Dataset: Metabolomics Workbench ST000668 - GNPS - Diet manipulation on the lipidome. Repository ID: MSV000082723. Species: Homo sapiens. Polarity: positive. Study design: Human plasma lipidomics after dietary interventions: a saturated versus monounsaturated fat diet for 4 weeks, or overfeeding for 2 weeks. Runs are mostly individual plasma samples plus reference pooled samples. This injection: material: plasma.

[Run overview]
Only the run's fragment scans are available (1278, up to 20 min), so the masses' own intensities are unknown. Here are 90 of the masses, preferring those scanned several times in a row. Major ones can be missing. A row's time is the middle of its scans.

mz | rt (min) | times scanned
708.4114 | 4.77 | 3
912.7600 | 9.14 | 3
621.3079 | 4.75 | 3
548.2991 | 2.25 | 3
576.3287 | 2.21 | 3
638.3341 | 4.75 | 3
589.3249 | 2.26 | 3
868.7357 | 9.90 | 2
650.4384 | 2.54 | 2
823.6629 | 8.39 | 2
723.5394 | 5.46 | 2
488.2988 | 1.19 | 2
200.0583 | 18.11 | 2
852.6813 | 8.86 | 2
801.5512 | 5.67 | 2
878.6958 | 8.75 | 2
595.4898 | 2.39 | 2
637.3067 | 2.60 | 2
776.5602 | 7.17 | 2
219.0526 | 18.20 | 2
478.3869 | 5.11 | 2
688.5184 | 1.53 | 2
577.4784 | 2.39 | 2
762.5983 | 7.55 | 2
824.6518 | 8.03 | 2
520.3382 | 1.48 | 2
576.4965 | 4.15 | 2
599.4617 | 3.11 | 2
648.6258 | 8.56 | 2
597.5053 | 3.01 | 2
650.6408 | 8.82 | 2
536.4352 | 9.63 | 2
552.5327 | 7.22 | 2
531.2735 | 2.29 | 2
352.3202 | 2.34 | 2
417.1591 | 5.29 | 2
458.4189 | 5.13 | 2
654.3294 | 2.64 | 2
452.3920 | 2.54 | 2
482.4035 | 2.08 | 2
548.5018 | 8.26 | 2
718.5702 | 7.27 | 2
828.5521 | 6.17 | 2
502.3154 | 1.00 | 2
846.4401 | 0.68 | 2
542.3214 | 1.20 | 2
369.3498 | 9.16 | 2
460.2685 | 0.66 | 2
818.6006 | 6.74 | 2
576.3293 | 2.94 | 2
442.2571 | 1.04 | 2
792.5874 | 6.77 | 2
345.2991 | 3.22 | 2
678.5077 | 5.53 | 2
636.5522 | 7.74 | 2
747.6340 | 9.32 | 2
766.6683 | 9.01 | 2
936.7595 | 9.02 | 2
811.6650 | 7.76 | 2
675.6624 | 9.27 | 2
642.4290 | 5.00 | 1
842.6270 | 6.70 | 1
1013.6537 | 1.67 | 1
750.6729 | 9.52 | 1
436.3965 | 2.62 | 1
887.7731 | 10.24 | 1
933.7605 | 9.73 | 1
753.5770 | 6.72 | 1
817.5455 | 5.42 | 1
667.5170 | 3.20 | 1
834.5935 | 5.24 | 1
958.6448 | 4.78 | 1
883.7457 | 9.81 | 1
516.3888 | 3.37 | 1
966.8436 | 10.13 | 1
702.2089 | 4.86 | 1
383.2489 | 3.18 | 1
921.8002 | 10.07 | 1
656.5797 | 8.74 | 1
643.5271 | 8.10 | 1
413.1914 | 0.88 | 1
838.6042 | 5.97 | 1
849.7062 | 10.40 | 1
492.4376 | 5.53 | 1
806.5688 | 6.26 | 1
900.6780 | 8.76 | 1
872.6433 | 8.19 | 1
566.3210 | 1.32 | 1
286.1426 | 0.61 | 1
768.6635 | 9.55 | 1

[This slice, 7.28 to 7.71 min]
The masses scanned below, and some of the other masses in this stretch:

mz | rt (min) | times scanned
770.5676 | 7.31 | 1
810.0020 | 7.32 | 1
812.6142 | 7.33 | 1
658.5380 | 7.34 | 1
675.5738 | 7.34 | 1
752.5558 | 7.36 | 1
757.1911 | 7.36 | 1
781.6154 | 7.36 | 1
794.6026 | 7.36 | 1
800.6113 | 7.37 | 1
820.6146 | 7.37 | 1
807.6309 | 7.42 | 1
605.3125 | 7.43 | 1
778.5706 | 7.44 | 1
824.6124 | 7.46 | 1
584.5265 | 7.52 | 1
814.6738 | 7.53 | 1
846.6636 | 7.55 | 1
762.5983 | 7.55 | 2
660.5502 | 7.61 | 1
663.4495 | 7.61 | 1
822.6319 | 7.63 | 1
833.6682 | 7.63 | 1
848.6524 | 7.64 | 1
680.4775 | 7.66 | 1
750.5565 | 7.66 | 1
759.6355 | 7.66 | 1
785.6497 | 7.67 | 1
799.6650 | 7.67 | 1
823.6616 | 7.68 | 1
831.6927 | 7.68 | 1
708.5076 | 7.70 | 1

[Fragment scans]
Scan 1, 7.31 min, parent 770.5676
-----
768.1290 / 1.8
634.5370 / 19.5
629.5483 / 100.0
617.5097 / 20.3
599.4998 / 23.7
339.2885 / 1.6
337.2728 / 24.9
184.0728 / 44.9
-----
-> Composition C43H81NO8P+; not identified further. Confidence 0.97.
Peak formulas, by exact mass: 184.0728 C5H15NO4P+ | 337.2728 C21H37O3+ | 599.4998 C39H67O4+ | 617.5097 C39H69O5+ | 629.5483 C41H73O4+ | 634.5370 C39H72NO5+

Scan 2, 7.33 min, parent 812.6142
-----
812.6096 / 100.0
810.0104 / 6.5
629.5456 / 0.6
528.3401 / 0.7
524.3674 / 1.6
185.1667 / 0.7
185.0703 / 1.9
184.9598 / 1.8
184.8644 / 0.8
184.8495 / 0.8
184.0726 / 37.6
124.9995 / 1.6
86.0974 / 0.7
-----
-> Level 3: PC 38:3 | C46H86NO8P | [M+H]+. Sum composition; the individual chains are not resolved.
Peak formulas, by exact mass: 124.9995 C2H6O4P+ | 184.0726 C5H15NO4P+ | 524.3674 C26H55NO7P+ | 812.6096 C46H87NO8P+ (precursor)

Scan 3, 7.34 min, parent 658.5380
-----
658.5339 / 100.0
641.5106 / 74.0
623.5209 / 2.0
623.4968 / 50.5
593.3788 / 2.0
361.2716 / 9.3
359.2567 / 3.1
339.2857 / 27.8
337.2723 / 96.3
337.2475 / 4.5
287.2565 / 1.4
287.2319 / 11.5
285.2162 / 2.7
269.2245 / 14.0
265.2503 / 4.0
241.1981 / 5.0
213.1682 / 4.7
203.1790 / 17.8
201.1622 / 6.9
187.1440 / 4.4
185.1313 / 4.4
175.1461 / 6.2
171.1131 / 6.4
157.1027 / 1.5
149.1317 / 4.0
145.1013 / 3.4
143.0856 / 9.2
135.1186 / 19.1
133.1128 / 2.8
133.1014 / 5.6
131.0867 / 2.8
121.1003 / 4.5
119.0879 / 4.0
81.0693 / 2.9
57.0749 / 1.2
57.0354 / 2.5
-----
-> Fragments are those of a diacylglycerol. Mass fits DG 18:2_20:4, C41H68O5, as [M+NH4]+. Double-bond positions are not determined.
Peak formulas, by exact mass: 121.1003 C9H13+ | 133.1014 C10H13+ | 143.0856 C11H11+ | 149.1317 C11H17+ | 185.1313 C14H17+ | 201.1622 C15H21+ | 203.1790 C15H23+ | 265.2503 C18H33O+ | 269.2245 C20H29+ | 337.2723 C21H37O3+ | 361.2716 C23H37O3+ | 641.5106 C41H69O5+ | 658.5339 C41H72NO5+ (precursor)

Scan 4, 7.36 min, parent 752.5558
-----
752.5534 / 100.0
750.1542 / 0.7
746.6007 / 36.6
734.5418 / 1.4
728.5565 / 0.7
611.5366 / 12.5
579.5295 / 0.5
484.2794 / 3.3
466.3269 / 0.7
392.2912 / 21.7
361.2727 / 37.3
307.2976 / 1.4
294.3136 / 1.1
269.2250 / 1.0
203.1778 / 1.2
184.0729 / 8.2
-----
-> Composition C43H79NO7P+; not identified further. Confidence 0.99.
Peak formulas, by exact mass: 184.0729 C5H15NO4P+ | 361.2727 C23H37O3+ | 484.2794 C25H43NO6P+ | 611.5366 C41H71O3+ | 752.5534 C43H79NO7P+ (precursor)

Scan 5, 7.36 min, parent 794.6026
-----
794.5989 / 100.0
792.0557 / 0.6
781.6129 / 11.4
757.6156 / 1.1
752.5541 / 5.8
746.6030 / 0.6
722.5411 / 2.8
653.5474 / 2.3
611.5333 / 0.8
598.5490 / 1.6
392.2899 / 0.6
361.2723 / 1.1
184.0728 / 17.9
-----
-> [M+H]+ of PC O-38:5, C46H84NO7P (rule-based lipid annotation). Only the total of carbons and double bonds is known.
Peak formulas, by exact mass: 184.0728 C5H15NO4P+ | 361.2723 C23H37O3+ | 722.5411 C46H75O4P+• | 752.5541 C43H79NO7P+ | 794.5989 C46H85NO7P+ (precursor)

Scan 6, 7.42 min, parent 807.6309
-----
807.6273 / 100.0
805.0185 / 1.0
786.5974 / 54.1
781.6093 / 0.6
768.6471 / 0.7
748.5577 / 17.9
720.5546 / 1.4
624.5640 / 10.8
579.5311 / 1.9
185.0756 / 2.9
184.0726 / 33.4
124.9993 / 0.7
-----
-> Composition C45H89N2NaO6P+; not identified further. Confidence 0.92.
Peak formulas, by exact mass: 748.5577 C42H80NNaO6P+ | 807.6273 C45H89N2NaO6P+ (precursor)

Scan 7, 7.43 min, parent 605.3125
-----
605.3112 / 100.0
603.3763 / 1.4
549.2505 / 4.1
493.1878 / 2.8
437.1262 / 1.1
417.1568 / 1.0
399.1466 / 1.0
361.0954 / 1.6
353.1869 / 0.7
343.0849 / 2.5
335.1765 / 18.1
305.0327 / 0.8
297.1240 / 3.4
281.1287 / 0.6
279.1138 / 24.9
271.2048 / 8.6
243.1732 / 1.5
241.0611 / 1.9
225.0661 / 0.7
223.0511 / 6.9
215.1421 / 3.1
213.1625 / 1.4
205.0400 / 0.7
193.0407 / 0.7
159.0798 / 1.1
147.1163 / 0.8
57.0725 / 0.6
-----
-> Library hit: Bis (2,4-di-tert-butylphenyl) pentaerythritol diphosphite; C33H50O6P2; [M+H]+; CC(C)(C)c1ccc(OP2OCC3(CO2)COP(Oc2ccc(C(C)(C)C)cc2C(C)(C)C)OC3)c(C(C)(C)C)c1.
Peak formulas, by exact mass: 159.0798 C11H11O+ | 213.1625 C16H21+ | 215.1421 C15H19O+ | 223.0511 C11H12O3P+ | 243.1732 C17H23O+ | 271.2048 C19H27O+ | 279.1138 C15H20O3P+ | 335.1765 C19H28O3P+ | 605.3112 C33H51O6P2+ (precursor)

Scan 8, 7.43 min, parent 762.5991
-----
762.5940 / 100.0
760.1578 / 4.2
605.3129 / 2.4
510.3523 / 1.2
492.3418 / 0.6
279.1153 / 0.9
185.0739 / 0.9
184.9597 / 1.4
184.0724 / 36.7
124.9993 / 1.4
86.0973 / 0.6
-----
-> Level 3: PC 34:0 | C42H84NO8P | [M+H]+. Only the total of carbons and double bonds is known.
Peak formulas, by exact mass: 184.0724 C5H15NO4P+ | 762.5940 C42H85NO8P+ (precursor)

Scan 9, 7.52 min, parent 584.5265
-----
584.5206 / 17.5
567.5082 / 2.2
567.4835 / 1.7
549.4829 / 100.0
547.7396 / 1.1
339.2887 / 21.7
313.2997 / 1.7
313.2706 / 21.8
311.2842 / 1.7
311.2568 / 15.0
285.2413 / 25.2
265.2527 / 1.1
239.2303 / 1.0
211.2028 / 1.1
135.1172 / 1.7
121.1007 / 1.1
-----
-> C35H70NO5+; most likely C35H66O5 as [M+NH4]+. No structure assigned. Confidence 1.00.
Peak formulas, by exact mass: 285.2413 C17H33O3+ | 311.2568 C19H35O3+ | 339.2887 C21H39O3+ | 549.4829 C35H65O4+ | 584.5206 C35H70NO5+ (precursor)

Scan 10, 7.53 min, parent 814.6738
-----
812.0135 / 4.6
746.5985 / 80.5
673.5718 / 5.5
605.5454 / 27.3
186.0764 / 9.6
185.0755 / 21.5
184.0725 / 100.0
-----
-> Tentatively the lipid SM 41:3;O2 (C46H89N2O6P, [M+NH4]+).

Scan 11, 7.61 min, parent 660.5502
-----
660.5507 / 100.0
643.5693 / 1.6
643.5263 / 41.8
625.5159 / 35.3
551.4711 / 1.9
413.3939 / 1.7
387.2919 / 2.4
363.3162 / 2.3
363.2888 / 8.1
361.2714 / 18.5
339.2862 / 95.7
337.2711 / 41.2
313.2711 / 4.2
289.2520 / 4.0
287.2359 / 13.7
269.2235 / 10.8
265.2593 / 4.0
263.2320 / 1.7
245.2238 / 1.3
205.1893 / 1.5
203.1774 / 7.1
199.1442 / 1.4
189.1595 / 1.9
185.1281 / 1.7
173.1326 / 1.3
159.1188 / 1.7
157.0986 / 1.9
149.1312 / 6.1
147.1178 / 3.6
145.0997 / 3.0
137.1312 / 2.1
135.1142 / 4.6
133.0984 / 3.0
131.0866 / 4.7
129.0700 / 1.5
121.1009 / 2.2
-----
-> C41H74NO5+; most likely C41H70O5 as [M+NH4]+. No structure assigned. Confidence 0.97.
Peak formulas, by exact mass: 149.1312 C11H17+ | 203.1774 C15H23+ | 287.2359 C20H31O+ | 289.2520 C20H33O+ | 313.2711 C19H37O3+ | 337.2711 C21H37O3+ | 339.2862 C21H39O3+ | 361.2714 C23H37O3+ | 363.2888 C23H39O3+ | 625.5159 C41H69O4+ | 643.5263 C41H71O5+ | 660.5507 C41H74NO5+ (precursor)

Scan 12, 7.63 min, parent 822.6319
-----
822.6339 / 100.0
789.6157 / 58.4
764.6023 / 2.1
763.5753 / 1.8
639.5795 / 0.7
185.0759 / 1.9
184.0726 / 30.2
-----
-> ether phosphatidylcholine; PC O-40:5; C48H88NO7P; [M+H]+.
Peak formulas, by exact mass: 184.0726 C5H15NO4P+ | 822.6339 C48H89NO7P+ (precursor)

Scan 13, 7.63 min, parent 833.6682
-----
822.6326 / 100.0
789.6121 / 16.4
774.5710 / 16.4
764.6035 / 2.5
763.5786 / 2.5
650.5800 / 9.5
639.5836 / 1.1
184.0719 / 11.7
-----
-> Ion formula probably C46H94N2O8P+.

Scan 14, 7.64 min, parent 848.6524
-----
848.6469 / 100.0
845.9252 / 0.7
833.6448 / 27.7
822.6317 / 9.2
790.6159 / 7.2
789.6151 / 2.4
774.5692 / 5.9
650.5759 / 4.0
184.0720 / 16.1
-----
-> [M+H]+ of PC O-42:6, C50H90NO7P (rule-based lipid annotation). Sum composition; the individual chains are not resolved.
Peak formulas, by exact mass: 184.0720 C5H15NO4P+ | 789.6151 C48H86O6P+ | 790.6159 C48H87O6P+• | 822.6317 C48H89NO7P+ | 848.6469 C50H91NO7P+ (precursor)

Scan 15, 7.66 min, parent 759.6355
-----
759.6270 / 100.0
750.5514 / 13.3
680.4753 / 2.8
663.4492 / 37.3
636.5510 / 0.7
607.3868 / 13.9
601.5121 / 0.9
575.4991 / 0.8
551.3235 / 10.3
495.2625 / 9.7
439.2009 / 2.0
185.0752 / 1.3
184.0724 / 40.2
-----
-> Fragments are those of a sphingomyelin. Mass fits SM 38:1;O2, C43H87N2O6P, as [M+H]+. Sum composition; the individual chains are not resolved.
Peak formulas, by exact mass: 184.0724 C5H15NO4P+ | 759.6270 C43H88N2O6P+ (precursor)

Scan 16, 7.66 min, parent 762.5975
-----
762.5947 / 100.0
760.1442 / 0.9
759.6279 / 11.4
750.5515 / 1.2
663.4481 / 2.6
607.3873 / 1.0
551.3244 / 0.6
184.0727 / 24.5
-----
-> phosphatidylcholine; PC 34:0; C42H84NO8P; [M+H]+.
Peak formulas, by exact mass: 184.0727 C5H15NO4P+ | 762.5947 C42H85NO8P+ (precursor)

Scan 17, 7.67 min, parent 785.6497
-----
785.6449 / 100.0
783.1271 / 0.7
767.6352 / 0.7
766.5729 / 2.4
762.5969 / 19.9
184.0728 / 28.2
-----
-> Fragments are those of a sphingomyelin. Mass fits SM 40:2;O2, C45H89N2O6P, as [M+H]+.
Peak formulas, by exact mass: 184.0728 C5H15NO4P+ | 785.6449 C45H90N2O6P+ (precursor)

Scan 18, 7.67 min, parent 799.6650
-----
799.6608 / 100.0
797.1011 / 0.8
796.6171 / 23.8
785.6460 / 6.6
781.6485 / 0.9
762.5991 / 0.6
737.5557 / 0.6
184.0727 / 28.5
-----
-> [M+H]+ of SM 41:2;O2, C46H91N2O6P (rule-based lipid annotation).
Peak formulas, by exact mass: 184.0727 C5H15NO4P+ | 785.6460 C45H90N2O6P+ | 799.6608 C46H92N2O6P+ (precursor)

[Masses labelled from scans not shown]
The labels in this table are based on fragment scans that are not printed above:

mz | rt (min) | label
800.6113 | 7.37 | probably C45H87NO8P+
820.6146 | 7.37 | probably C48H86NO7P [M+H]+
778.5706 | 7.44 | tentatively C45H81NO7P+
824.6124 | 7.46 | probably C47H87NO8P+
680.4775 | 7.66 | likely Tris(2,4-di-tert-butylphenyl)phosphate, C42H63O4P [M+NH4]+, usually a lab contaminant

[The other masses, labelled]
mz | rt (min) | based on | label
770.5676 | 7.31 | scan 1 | C43H81NO8P+
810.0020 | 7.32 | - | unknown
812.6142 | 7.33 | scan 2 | PC 38:3, C46H86NO8P [M+H]+
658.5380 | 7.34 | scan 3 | DG 18:2_20:4, C41H68O5 [M+NH4]+
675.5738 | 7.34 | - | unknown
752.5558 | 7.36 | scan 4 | C43H79NO7P+
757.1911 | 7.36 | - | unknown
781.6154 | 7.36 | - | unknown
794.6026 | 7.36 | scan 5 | PC O-38:5, C46H84NO7P [M+H]+
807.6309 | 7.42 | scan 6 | C45H89N2NaO6P+
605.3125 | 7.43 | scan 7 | putatively Bis (2,4-di-tert-butylphenyl) pentaerythritol diphosphite, C33H50O6P2 [M+H]+, usually a lab contaminant
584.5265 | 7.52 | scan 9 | probably C35H66O5 [M+NH4]+
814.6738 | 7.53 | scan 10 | tentatively SM 41:3;O2, C46H89N2O6P [M+NH4]+
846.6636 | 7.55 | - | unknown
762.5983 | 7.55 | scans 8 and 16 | PC 34:0, C42H84NO8P [M+H]+
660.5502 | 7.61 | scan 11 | probably C41H70O5 [M+NH4]+
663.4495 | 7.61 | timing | probably [M+H]+ of the molecule that gives 680.4775 (likely Tris(2,4-di-tert-butylphenyl)phosphate), usually a lab contaminant
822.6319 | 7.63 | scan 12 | PC O-40:5, C48H88NO7P [M+H]+
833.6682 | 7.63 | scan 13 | tentatively C46H94N2O8P+
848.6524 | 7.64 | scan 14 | PC O-42:6, C50H90NO7P [M+H]+
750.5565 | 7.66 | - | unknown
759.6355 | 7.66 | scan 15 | SM 38:1;O2, C43H87N2O6P [M+H]+
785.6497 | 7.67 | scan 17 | SM 40:2;O2, C45H89N2O6P [M+H]+
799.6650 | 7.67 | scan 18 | SM 41:2;O2, C46H91N2O6P [M+H]+
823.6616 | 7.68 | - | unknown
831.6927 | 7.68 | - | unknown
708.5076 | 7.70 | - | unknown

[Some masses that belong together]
- At 7.66 min, 2 masses probably come from one molecule, likely Tris(2,4-di-tert-butylphenyl)phosphate (C42H63O4P), usually a lab contaminant: 680.4775 [M+NH4]+ and 663.4495 [M+H]+.